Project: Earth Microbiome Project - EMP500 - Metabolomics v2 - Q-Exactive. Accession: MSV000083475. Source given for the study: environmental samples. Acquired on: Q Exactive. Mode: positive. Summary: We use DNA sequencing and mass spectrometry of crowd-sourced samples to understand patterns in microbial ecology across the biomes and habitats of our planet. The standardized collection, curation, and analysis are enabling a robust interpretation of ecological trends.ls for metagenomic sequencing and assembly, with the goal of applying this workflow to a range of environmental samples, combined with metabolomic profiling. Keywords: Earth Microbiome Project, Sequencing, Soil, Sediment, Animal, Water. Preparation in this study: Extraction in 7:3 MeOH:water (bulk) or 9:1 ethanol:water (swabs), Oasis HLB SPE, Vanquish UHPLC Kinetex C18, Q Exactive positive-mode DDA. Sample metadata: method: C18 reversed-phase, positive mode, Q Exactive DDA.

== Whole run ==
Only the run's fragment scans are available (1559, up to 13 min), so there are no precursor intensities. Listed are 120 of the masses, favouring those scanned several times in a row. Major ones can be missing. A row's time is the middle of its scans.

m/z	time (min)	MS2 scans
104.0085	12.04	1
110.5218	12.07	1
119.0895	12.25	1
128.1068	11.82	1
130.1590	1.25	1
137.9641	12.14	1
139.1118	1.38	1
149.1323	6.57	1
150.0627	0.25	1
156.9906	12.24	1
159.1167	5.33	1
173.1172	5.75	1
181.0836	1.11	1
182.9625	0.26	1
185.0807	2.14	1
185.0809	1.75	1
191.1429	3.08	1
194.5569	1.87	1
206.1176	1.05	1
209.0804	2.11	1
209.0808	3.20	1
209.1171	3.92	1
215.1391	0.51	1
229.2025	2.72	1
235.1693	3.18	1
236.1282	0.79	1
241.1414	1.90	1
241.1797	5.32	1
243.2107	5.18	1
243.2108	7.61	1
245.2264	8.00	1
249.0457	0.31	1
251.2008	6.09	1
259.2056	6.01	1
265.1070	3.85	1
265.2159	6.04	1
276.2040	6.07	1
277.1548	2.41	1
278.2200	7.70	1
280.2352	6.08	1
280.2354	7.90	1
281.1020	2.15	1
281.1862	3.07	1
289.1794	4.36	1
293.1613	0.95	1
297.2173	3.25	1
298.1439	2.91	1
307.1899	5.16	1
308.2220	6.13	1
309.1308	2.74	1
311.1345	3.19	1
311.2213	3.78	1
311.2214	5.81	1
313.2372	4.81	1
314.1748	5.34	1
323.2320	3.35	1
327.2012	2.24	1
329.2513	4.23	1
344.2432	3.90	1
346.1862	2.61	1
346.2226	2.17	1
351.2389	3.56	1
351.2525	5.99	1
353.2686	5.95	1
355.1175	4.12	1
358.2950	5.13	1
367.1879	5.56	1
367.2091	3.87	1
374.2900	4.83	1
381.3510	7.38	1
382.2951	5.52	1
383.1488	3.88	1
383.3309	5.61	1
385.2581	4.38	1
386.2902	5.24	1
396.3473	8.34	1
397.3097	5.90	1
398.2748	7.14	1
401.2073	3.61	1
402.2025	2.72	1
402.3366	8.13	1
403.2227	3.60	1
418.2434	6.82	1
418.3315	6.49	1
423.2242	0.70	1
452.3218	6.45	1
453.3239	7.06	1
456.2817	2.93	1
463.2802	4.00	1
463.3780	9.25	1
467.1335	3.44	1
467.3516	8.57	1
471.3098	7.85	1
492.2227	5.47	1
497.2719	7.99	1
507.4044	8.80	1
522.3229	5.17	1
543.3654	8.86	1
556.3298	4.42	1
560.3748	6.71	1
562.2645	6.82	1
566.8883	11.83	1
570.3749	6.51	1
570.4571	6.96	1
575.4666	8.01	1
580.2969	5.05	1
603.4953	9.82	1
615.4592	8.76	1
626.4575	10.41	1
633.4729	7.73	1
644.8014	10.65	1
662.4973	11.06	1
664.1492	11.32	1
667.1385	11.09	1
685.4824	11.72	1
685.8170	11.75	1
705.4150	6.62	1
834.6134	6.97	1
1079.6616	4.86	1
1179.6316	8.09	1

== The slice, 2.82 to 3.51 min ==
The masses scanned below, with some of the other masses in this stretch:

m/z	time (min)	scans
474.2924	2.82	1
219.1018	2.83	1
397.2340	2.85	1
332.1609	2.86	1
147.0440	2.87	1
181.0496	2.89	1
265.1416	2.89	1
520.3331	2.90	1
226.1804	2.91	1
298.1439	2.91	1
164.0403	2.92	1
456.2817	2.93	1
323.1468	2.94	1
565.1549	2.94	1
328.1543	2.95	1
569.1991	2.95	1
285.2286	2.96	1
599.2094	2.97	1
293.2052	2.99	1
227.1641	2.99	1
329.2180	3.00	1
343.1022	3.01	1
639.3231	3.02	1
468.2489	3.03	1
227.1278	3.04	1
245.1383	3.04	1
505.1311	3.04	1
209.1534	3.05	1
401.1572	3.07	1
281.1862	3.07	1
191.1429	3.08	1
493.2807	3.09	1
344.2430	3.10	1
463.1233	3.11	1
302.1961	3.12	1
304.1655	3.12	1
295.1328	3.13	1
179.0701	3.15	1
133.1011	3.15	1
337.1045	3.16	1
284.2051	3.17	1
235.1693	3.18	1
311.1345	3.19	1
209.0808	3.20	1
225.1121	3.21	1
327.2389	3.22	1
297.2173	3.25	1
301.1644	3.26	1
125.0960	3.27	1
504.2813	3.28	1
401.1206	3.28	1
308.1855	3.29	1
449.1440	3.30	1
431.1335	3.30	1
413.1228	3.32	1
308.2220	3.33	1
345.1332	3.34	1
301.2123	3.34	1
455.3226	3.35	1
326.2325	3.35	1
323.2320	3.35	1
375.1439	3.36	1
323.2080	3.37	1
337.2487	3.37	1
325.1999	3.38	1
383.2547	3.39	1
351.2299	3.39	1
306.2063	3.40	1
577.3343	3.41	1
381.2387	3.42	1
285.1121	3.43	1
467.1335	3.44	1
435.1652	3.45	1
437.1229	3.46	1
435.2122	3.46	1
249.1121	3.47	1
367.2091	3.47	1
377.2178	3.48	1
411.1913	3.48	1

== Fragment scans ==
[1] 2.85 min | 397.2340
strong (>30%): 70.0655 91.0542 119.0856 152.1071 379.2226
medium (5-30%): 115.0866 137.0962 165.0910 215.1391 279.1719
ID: Losses from the precursor: H2O to 379.2226. Ranked ion formulas (unconfirmed): C20H33N2O6+, score 0.79. If right, neutral C20H32N2O6, [M+H]+. If C20H33N2O6+: peaks explained: 379.2226 C20H31N2O5+, 215.1391 C10H19N2O3+, 165.0910 C10H13O2+, 152.1071 C9H14NO+, 137.0962 C9H13O+, 119.0856 C9H11+, 115.0866 C5H11N2O+, 91.0542 C7H7+, 70.0655 C4H8N+. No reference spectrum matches.

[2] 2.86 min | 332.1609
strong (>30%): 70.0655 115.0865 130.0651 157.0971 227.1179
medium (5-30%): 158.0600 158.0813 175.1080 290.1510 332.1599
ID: Losses from the precursor: C2H2O to 290.1510. By mass alone: 158.0813 C7H12NO3+, 157.0971 C7H13N2O2+, 130.0651 C9H8N+, 115.0865 C5H11N2O+, 70.0655 C4H8N+. Often a marker: 130.0651 (indole methylene), 70.0655 (proline immonium); isomers are possible. Ranked ion formulas (unconfirmed): C17H22N3O4+, score 0.40. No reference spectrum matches.

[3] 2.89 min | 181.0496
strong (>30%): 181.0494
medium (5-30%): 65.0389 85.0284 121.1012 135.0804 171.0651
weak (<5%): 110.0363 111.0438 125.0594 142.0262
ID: [M+H-H2O]+ of C9H10O5; best candidate, uncertain: Syringic acid, COc1cc(C(=O)O)cc(OC)c1O.
Assigned peaks: m/z 65.0389 C5H5+ (C4H4O4 lost) | m/z 85.0284 C4H5O2+ (C5H4O2 lost) | m/z 110.0363 C6H6O2+• | m/z 111.0438 C6H7O2+ (C3H2O2 lost) | m/z 125.0594 C7H9O2+ (C2O2 lost) | m/z 142.0262 C6H6O4+• | m/z 181.0494 C9H9O4+ precursor
Candidates for C9H10O5 [M+H-H2O]+, with the chance of each: Syringic acid, COc1cc(C(=O)O)cc(OC)c1O, p=0.56 | 3-Hydroxy-4,5-dimethoxybenzoic acid, COc1cc(C(=O)O)cc(O)c1OC, p=0.05 | other, p=0.39

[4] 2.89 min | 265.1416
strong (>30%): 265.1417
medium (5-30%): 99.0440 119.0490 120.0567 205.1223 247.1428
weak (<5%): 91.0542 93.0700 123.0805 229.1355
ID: By mass alone: 123.0805 C8H11O+, 99.0440 C5H7O2+, 93.0700 C7H9+, 91.0542 C7H7+. Often a marker: 91.0542 (benzyl or tropylium); isomers are possible. No confident formula. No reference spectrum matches.

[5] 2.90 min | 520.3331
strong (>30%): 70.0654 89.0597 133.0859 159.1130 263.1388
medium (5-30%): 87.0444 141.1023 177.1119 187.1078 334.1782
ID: Ion formula probably C22H50NO12+. Class: Organooxygen compounds.
Assigned peaks: m/z 87.0444 C4H7O2+ | m/z 89.0597 C4H9O2+ | m/z 133.0859 C6H13O3+ | m/z 177.1119 C8H17O4+

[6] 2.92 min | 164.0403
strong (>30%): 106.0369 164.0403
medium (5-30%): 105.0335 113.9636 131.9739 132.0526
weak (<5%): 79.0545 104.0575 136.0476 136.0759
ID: No confident formula. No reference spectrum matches.

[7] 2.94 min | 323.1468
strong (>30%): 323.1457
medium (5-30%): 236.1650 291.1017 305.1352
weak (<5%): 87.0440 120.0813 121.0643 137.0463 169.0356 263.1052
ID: Losses from the precursor: H2O to 305.1352. By mass alone: 121.0643 C8H9O+, 87.0440 C4H7O2+. No confident formula. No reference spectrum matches.

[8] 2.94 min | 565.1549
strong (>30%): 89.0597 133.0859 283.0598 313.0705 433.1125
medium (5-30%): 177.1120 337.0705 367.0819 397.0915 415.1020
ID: Tentatively O=c1cc(-c2ccc(O)cc2)oc2cc(O)c(C3OC(CO)C(O)C(O)C3OC3COC(O)C(O)C3O)c(O)c12 or a related isomer (C26H28O14, [M+H]+).
Assigned peaks: m/z 89.0597 C4H9O2+ | m/z 133.0859 C6H13O3+ | m/z 177.1120 C8H17O4+ | m/z 283.0598 C16H11O5+ | m/z 313.0705 C17H13O6+ | m/z 337.0705 C19H13O6+ | m/z 367.0819 C20H15O7+ (C6H14O7 lost) | m/z 397.0915 C21H17O8+ (C5H12O6 lost) | m/z 415.1020 C21H19O9+ (C5H10O5 lost) | m/z 433.1125 C21H21O10+ (C5H8O4 lost)

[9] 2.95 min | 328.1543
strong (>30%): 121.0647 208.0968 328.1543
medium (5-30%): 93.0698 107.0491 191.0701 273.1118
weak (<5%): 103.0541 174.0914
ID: [M+H]+ of C19H21NO4; best candidate, uncertain: COc1cc(C=CC=NCCc2ccc(O)cc2)cc(OC)c1O. Class: Phenols.
Assigned peaks: m/z 93.0698 C7H9+ | m/z 103.0541 C8H7+ | m/z 107.0491 C7H7O+ | m/z 121.0647 C8H9O+ | m/z 174.0914 C11H12NO+ (C8H10O3 lost) | m/z 191.0701 C11H11O3+ (C8H11NO lost) | m/z 208.0968 C11H14NO3+ (C8H8O lost) | m/z 273.1118 C16H17O4+ (C3H5N lost) | m/z 328.1543 C19H22NO4+ precursor
Candidates for C19H21NO4 [M+H]+, with the chance of each: COc1cc(C=CC=NCCc2ccc(O)cc2)cc(OC)c1O, p=0.54 | other, p=0.46

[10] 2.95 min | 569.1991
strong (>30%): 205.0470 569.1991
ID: Ion formula probably C28H34NaO11+.
Assigned peaks: m/z 205.0470 C9H10NaO4+ | m/z 569.1991 C28H34NaO11+ precursor

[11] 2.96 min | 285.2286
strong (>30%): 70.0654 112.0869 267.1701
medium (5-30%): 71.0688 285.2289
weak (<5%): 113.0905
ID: By mass alone: 112.0869 C5H10N3+, 70.0654 C4H8N+. Often a marker: 70.0654 (proline immonium); isomers are possible. No confident formula. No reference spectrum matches.

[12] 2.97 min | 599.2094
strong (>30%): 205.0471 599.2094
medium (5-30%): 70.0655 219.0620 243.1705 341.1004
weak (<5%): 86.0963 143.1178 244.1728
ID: By mass alone: 70.0655 C4H8N+. No confident formula. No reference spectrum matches.

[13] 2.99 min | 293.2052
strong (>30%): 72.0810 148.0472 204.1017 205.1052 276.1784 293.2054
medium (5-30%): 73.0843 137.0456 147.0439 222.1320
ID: Ion formula probably C16H26N3O2+. What was isolated is the M+1 isotope of that ion.

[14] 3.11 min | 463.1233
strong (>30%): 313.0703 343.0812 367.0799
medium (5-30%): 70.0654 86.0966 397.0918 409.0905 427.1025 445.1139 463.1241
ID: Losses from the precursor: H2O to 445.1139, 2 H2O to 427.1025, 3 H2O to 409.0905. By mass alone: 86.0966 C5H12N+, 70.0654 C4H8N+. Often a marker: 86.0966 (leucine or isoleucine immonium), 70.0654 (proline immonium); isomers are possible. Ranked ion formulas (unconfirmed): C23H19N4O7+, score 0.10. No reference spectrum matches.

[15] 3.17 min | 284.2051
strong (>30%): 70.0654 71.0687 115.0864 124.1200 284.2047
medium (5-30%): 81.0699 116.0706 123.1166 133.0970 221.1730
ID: By mass alone: 133.0970 C5H13N2O2+, 123.1166 C9H15+, 115.0864 C5H11N2O+, 81.0699 C6H9+, 70.0654 C4H8N+. Often a marker: 70.0654 (proline immonium); isomers are possible. No confident formula. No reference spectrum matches.

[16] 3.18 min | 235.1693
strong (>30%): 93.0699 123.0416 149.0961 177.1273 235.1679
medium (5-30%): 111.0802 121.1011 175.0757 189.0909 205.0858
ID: By mass alone: 149.0961 C10H13O+, 121.1011 C9H13+, 111.0802 C7H11O+, 93.0699 C7H9+. No confident formula. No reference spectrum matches.

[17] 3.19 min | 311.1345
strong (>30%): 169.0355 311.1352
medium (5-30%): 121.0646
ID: Ranked ion formulas (unconfirmed): C13H19N4O5+, score 0.71. If right, neutral C13H18N4O5, [M+H]+. If C13H19N4O5+: fragment formulas: 169.0355 C5H5N4O3+, 121.0646 C8H9O+. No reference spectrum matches.

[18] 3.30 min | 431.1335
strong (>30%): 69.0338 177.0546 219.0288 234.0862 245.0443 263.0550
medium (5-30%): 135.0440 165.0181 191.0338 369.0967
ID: Ion formula C22H23O9+; adduct and structure open. Class: Flavonoids.
Assigned peaks: m/z 69.0338 C4H5O+ | m/z 135.0440 C8H7O2+ | m/z 165.0181 C8H5O4+ | m/z 177.0546 C10H9O3+ | m/z 191.0338 C10H7O4+ | m/z 219.0288 C11H7O5+ | m/z 245.0443 C13H9O5+ (C9H14O4 lost) | m/z 263.0550 C13H11O6+ (C9H12O3 lost) | m/z 369.0967 C20H17O7+ (C2H6O2 lost)

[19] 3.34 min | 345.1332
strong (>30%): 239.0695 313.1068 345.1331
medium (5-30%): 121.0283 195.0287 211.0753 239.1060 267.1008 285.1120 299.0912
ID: Ion formula C19H21O6+; adduct and structure open.
Assigned peaks: m/z 121.0283 C7H5O2+ | m/z 195.0287 C9H7O5+ (C10H14O lost) | m/z 211.0753 C14H11O2+ (C5H10O4 lost) | m/z 239.0695 C15H11O3+ (C4H10O3 lost) | m/z 239.1060 C16H15O2+ (C3H6O4 lost) | m/z 267.1008 C17H15O3+ (C2H6O3 lost) | m/z 285.1120 C17H17O4+ (C2H4O2 lost) | m/z 299.0912 C17H15O5+ (C2H6O lost) | m/z 313.1068 C18H17O5+ (CH4O lost) | m/z 345.1331 C19H21O6+ precursor

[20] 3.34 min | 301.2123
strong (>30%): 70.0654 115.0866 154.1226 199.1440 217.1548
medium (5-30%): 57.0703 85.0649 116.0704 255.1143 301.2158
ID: Ion C15H29N2O4+, likely [M+H]+ of C15H28N2O4; structure open. Class: Carboxylic acids and derivatives.
Assigned peaks: m/z 57.0703 C4H9+ | m/z 70.0654 C4H8N+ | m/z 85.0649 C5H9O+ | m/z 115.0866 C5H11N2O+ (C10H18O3 lost) | m/z 116.0704 C5H10NO2+ (C10H19NO2 lost) | m/z 154.1226 C9H16NO+ (C6H13NO3 lost) | m/z 199.1440 C10H19N2O2+ (C5H10O2 lost) | m/z 217.1548 C10H21N2O3+ (C5H8O lost)
Candidates for C15H28N2O4 [M+H]+, with the chance of each: 2,5-bis(3-methylbutanoylamino)pentanoic acid, CC(C)CC(=O)NCCCC(NC(=O)CC(C)C)C(=O)O, p=0.18 | 2,5-bis(pentanoylamino)pentanoic acid, CCCCC(=O)NCCCC(NC(=O)CCCC)C(=O)O, p=0.16 | other, p=0.66

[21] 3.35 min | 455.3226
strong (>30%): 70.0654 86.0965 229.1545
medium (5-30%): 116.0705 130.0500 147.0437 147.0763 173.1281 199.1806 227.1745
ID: Ion formula C23H43N4O5+; adduct and structure open. Class: Polypeptides.
Assigned peaks: m/z 70.0654 C4H8N+ | m/z 86.0965 C5H12N+ | m/z 116.0705 C5H10NO2+ | m/z 130.0500 C5H8NO3+ | m/z 147.0437 C9H7O2+ | m/z 147.0763 C5H11N2O3+ | m/z 173.1281 C8H17N2O2+ | m/z 199.1806 C11H23N2O+ | m/z 227.1745 C12H23N2O2+ | m/z 229.1545 C11H21N2O3+

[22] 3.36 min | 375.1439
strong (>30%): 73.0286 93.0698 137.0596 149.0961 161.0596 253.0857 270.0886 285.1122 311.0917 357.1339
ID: Precursor ion composition C20H23O7+; no structure assigned.
Assigned peaks: m/z 73.0286 C3H5O2+ | m/z 93.0698 C7H9+ | m/z 137.0596 C8H9O2+ | m/z 149.0961 C10H13O+ | m/z 161.0596 C10H9O2+ | m/z 253.0857 C16H13O3+ (C4H10O4 lost) | m/z 270.0886 C16H14O4+• | m/z 285.1122 C17H17O4+ (C3H6O3 lost) | m/z 311.0917 C18H15O5+ | m/z 357.1339 C20H21O6+ (H2O lost)

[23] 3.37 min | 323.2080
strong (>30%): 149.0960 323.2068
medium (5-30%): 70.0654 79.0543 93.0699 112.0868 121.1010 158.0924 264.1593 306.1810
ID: Ion C16H27N4O3+, likely [M+H]+ of C16H26N4O3; structure open. Class: Carboxylic acids and derivatives.
Assigned peaks: m/z 70.0654 C4H8N+ | m/z 79.0543 C6H7+ | m/z 93.0699 C7H9+ | m/z 112.0868 C5H10N3+ | m/z 121.1010 C9H13+ | m/z 149.0960 C10H13O+ (C6H14N4O2 lost) | m/z 158.0924 C6H12N3O2+ (C10H15NO lost) | m/z 264.1593 C15H22NO3+ (CH5N3 lost) | m/z 306.1810 C16H24N3O3+ (NH3 lost) | m/z 323.2068 C16H27N4O3+ precursor

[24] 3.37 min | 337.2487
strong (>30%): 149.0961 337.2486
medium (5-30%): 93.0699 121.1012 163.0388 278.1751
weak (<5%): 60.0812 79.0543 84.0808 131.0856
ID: Ion C19H33N2O3+, likely [M+H]+ of C19H32N2O3; structure open.
Assigned peaks: m/z 60.0812 C3H10N+ | m/z 79.0543 C6H7+ | m/z 84.0808 C5H10N+ | m/z 93.0699 C7H9+ | m/z 121.1012 C9H13+ | m/z 131.0856 C10H11+ | m/z 149.0961 C10H13O+ (C9H20N2O2 lost) | m/z 163.0388 C9H7O3+ | m/z 278.1751 C16H24NO3+ (C3H9N lost) | m/z 337.2486 C19H33N2O3+ precursor

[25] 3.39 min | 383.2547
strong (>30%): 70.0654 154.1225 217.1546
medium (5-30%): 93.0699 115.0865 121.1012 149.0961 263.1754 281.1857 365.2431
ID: Ion formula probably C20H35N2O5+.
Assigned peaks: m/z 70.0654 C4H8N+ | m/z 93.0699 C7H9+ | m/z 115.0865 C5H11N2O+ | m/z 121.1012 C9H13+ | m/z 149.0961 C10H13O+ | m/z 154.1225 C9H16NO+ | m/z 217.1546 C10H21N2O3+ (C10H14O2 lost) | m/z 263.1754 C15H23N2O2+ (C5H12O3 lost) | m/z 281.1857 C15H25N2O3+ (C5H10O2 lost) | m/z 365.2431 C20H33N2O4+ (H2O lost)

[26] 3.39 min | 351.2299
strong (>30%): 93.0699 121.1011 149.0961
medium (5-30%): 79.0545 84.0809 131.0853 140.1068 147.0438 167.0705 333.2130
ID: By mass alone: 167.0705 C9H11O3+, 149.0961 C10H13O+, 140.1068 C8H14NO+, 131.0853 C10H11+, 121.1011 C9H13+, 93.0699 C7H9+, 84.0809 C5H10N+, 79.0545 C6H7+. No confident formula. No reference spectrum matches.

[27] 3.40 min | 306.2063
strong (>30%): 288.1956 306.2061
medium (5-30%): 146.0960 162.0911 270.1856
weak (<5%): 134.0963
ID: Ion formula C18H28NO3+; adduct and structure open.
Assigned peaks: m/z 134.0963 C9H12N+ (C9H16O3 lost) | m/z 146.0960 C10H12N+ (C8H16O3 lost) | m/z 162.0911 C10H12NO+ (C8H16O2 lost) | m/z 270.1856 C18H24NO+ (2 H2O lost) | m/z 288.1956 C18H26NO2+ (H2O lost) | m/z 306.2061 C18H28NO3+ precursor

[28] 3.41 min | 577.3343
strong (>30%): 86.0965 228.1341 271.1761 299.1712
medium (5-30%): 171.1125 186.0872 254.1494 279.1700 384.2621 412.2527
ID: Ion C28H45N6O7+, likely [M+H]+ of C28H44N6O7; structure open.
Assigned peaks: m/z 86.0965 C5H12N+ | m/z 171.1125 C8H15N2O2+ | m/z 186.0872 C7H12N3O3+ | m/z 228.1341 C10H18N3O3+ | m/z 254.1494 C12H20N3O3+ | m/z 271.1761 C12H23N4O3+ | m/z 279.1700 C15H23N2O3+ | m/z 299.1712 C13H23N4O4+

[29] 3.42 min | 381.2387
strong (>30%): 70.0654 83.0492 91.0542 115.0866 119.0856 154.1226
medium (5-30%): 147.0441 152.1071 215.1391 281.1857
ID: Ion formula probably C20H33N2O5+.
Assigned peaks: m/z 70.0654 C4H8N+ | m/z 83.0492 C5H7O+ | m/z 91.0542 C7H7+ | m/z 115.0866 C5H11N2O+ | m/z 119.0856 C9H11+ | m/z 147.0441 C9H7O2+ | m/z 152.1071 C9H14NO+ | m/z 154.1226 C9H16NO+ | m/z 215.1391 C10H19N2O3+ (C10H14O2 lost) | m/z 281.1857 C15H25N2O3+ (C5H8O2 lost)

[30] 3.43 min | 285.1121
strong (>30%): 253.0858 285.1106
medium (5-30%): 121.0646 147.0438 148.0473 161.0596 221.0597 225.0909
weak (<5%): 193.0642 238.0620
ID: Ion formula C17H17O4+; adduct and structure open.
Assigned peaks: m/z 121.0646 C8H9O+ (C9H8O3 lost) | m/z 147.0438 C9H7O2+ (C8H10O2 lost) | m/z 161.0596 C10H9O2+ (C7H8O2 lost) | m/z 193.0642 C14H9O+ (C3H8O3 lost) | m/z 221.0597 C15H9O2+ | m/z 225.0909 C15H13O2+ (C2H4O2 lost) | m/z 253.0858 C16H13O3+ (CH4O lost) | m/z 285.1106 C17H17O4+ precursor

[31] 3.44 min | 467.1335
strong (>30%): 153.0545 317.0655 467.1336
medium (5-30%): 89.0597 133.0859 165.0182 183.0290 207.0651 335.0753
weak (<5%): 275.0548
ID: Ion formula probably C25H23O9+. This scan alone may not settle the call.
Assigned peaks: m/z 89.0597 C4H9O2+ | m/z 133.0859 C6H13O3+ | m/z 153.0545 C8H9O3+ | m/z 165.0182 C8H5O4+ | m/z 183.0290 C8H7O5+ | m/z 207.0651 C11H11O4+ | m/z 275.0548 C14H11O6+ (C11H12O3 lost) | m/z 317.0655 C16H13O7+ (C9H10O2 lost) | m/z 335.0753 C16H15O8+ (C9H8O lost) | m/z 467.1336 C25H23O9+ precursor

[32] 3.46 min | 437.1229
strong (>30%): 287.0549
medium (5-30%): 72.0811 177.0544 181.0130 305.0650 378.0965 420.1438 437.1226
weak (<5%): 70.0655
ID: Ion formula probably C24H21O8+.
Assigned peaks: m/z 177.0544 C10H9O3+ | m/z 181.0130 C8H5O5+ | m/z 287.0549 C15H11O6+ (C9H10O2 lost) | m/z 305.0650 C15H13O7+ (C9H8O lost) | m/z 437.1226 C24H21O8+ precursor

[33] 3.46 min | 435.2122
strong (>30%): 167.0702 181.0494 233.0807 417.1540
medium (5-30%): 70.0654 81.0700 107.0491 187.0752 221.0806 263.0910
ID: Ion formula probably C22H31N2O7+.
Assigned peaks: m/z 70.0654 C4H8N+ | m/z 81.0700 C6H9+ | m/z 107.0491 C7H7O+ | m/z 167.0702 C9H11O3+ | m/z 181.0494 C9H9O4+ | m/z 187.0752 C12H11O2+ | m/z 221.0806 C12H13O4+ | m/z 233.0807 C13H13O4+ | m/z 263.0910 C14H15O5+ (C8H16N2O2 lost)

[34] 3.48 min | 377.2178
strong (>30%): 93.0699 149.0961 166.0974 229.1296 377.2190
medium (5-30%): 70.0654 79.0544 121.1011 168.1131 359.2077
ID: Ion formula probably C19H29N4O4+.
Assigned peaks: m/z 70.0654 C4H8N+ | m/z 79.0544 C6H7+ | m/z 93.0699 C7H9+ | m/z 121.1011 C9H13+ | m/z 149.0961 C10H13O+ | m/z 166.0974 C8H12N3O+ | m/z 168.1131 C8H14N3O+ | m/z 229.1296 C9H17N4O3+ (C10H12O lost) | m/z 359.2077 C19H27N4O3+ (H2O lost) | m/z 377.2190 C19H29N4O4+ precursor

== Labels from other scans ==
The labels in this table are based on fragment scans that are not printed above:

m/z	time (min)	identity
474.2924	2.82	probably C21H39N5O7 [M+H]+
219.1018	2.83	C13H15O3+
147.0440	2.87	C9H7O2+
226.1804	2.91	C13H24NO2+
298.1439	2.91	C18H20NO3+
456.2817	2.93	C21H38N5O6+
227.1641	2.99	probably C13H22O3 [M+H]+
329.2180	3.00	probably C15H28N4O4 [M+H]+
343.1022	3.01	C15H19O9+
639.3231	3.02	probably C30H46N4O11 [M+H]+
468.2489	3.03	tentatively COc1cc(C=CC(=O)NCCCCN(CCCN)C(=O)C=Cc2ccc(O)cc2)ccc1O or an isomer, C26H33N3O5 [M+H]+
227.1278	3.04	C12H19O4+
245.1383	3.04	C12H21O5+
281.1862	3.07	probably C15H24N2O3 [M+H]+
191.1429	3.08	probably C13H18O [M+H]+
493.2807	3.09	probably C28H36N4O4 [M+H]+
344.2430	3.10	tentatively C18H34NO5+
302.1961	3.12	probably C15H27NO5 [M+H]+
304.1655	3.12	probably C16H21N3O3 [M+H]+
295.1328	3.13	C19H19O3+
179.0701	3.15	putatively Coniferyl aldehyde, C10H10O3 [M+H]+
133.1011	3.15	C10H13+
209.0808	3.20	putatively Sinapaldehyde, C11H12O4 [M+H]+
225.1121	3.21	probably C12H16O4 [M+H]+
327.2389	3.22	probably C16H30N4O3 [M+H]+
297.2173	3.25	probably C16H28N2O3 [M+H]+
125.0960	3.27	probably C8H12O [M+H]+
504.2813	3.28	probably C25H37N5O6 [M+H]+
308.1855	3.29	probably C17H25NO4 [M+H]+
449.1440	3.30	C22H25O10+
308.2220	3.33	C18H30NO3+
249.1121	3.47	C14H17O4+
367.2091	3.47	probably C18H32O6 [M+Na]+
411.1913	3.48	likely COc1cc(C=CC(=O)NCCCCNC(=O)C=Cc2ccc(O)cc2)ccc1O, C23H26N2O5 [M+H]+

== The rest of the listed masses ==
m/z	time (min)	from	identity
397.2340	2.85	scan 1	unassigned
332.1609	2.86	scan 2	unassigned
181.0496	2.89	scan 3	tentatively Syringic acid, C9H10O5 [M+H-H2O]+
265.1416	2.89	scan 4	unassigned
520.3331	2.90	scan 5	tentatively C22H50NO12+
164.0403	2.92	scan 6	unassigned
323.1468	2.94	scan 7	unassigned
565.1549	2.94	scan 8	tentatively O=c1cc(-c2ccc(O)cc2)oc2cc(O)c(C3OC(CO)C(O)C(O)C3OC3COC(O)C(O)C3O)c(O)c12 or an isomer, C26H28O14 [M+H]+
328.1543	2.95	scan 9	tentatively COc1cc(C=CC=NCCc2ccc(O)cc2)cc(OC)c1O, C19H21NO4 [M+H]+
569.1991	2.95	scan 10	tentatively C28H34NaO11+
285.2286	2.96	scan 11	unassigned
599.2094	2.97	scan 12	unassigned
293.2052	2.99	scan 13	perhaps an isotope peak of C16H26N3O2+
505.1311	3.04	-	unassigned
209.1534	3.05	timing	probably [M+H-H2O]+ of the molecule that gives 227.1641 (C13H22O3)
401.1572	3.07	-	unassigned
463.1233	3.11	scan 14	unassigned
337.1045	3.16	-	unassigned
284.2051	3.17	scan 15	unassigned
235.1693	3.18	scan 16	unassigned
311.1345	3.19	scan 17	unassigned
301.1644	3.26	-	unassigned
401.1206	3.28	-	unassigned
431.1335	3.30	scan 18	C22H23O9+
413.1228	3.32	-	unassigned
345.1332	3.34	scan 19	C19H21O6+
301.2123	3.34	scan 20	probably C15H28N2O4 [M+H]+
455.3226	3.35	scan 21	C23H43N4O5+
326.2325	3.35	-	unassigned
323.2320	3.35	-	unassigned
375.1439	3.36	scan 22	C20H23O7+
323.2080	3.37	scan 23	probably C16H26N4O3 [M+H]+
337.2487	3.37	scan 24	probably C19H32N2O3 [M+H]+
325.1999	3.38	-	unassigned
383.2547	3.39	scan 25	tentatively C20H35N2O5+
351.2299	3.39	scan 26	unassigned
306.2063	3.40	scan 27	C18H28NO3+
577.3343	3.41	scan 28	probably C28H44N6O7 [M+H]+
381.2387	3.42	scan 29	tentatively C20H33N2O5+
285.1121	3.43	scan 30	C17H17O4+
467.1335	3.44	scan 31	tentatively C25H23O9+
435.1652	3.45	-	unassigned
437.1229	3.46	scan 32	tentatively C24H21O8+
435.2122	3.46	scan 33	tentatively C22H31N2O7+
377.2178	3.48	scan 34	tentatively C19H29N4O4+

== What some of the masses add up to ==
- At 2.99 min, 2 masses probably come from one molecule, C13H22O3: 227.1641 [M+H]+ and 209.1534 [M+H-H2O]+.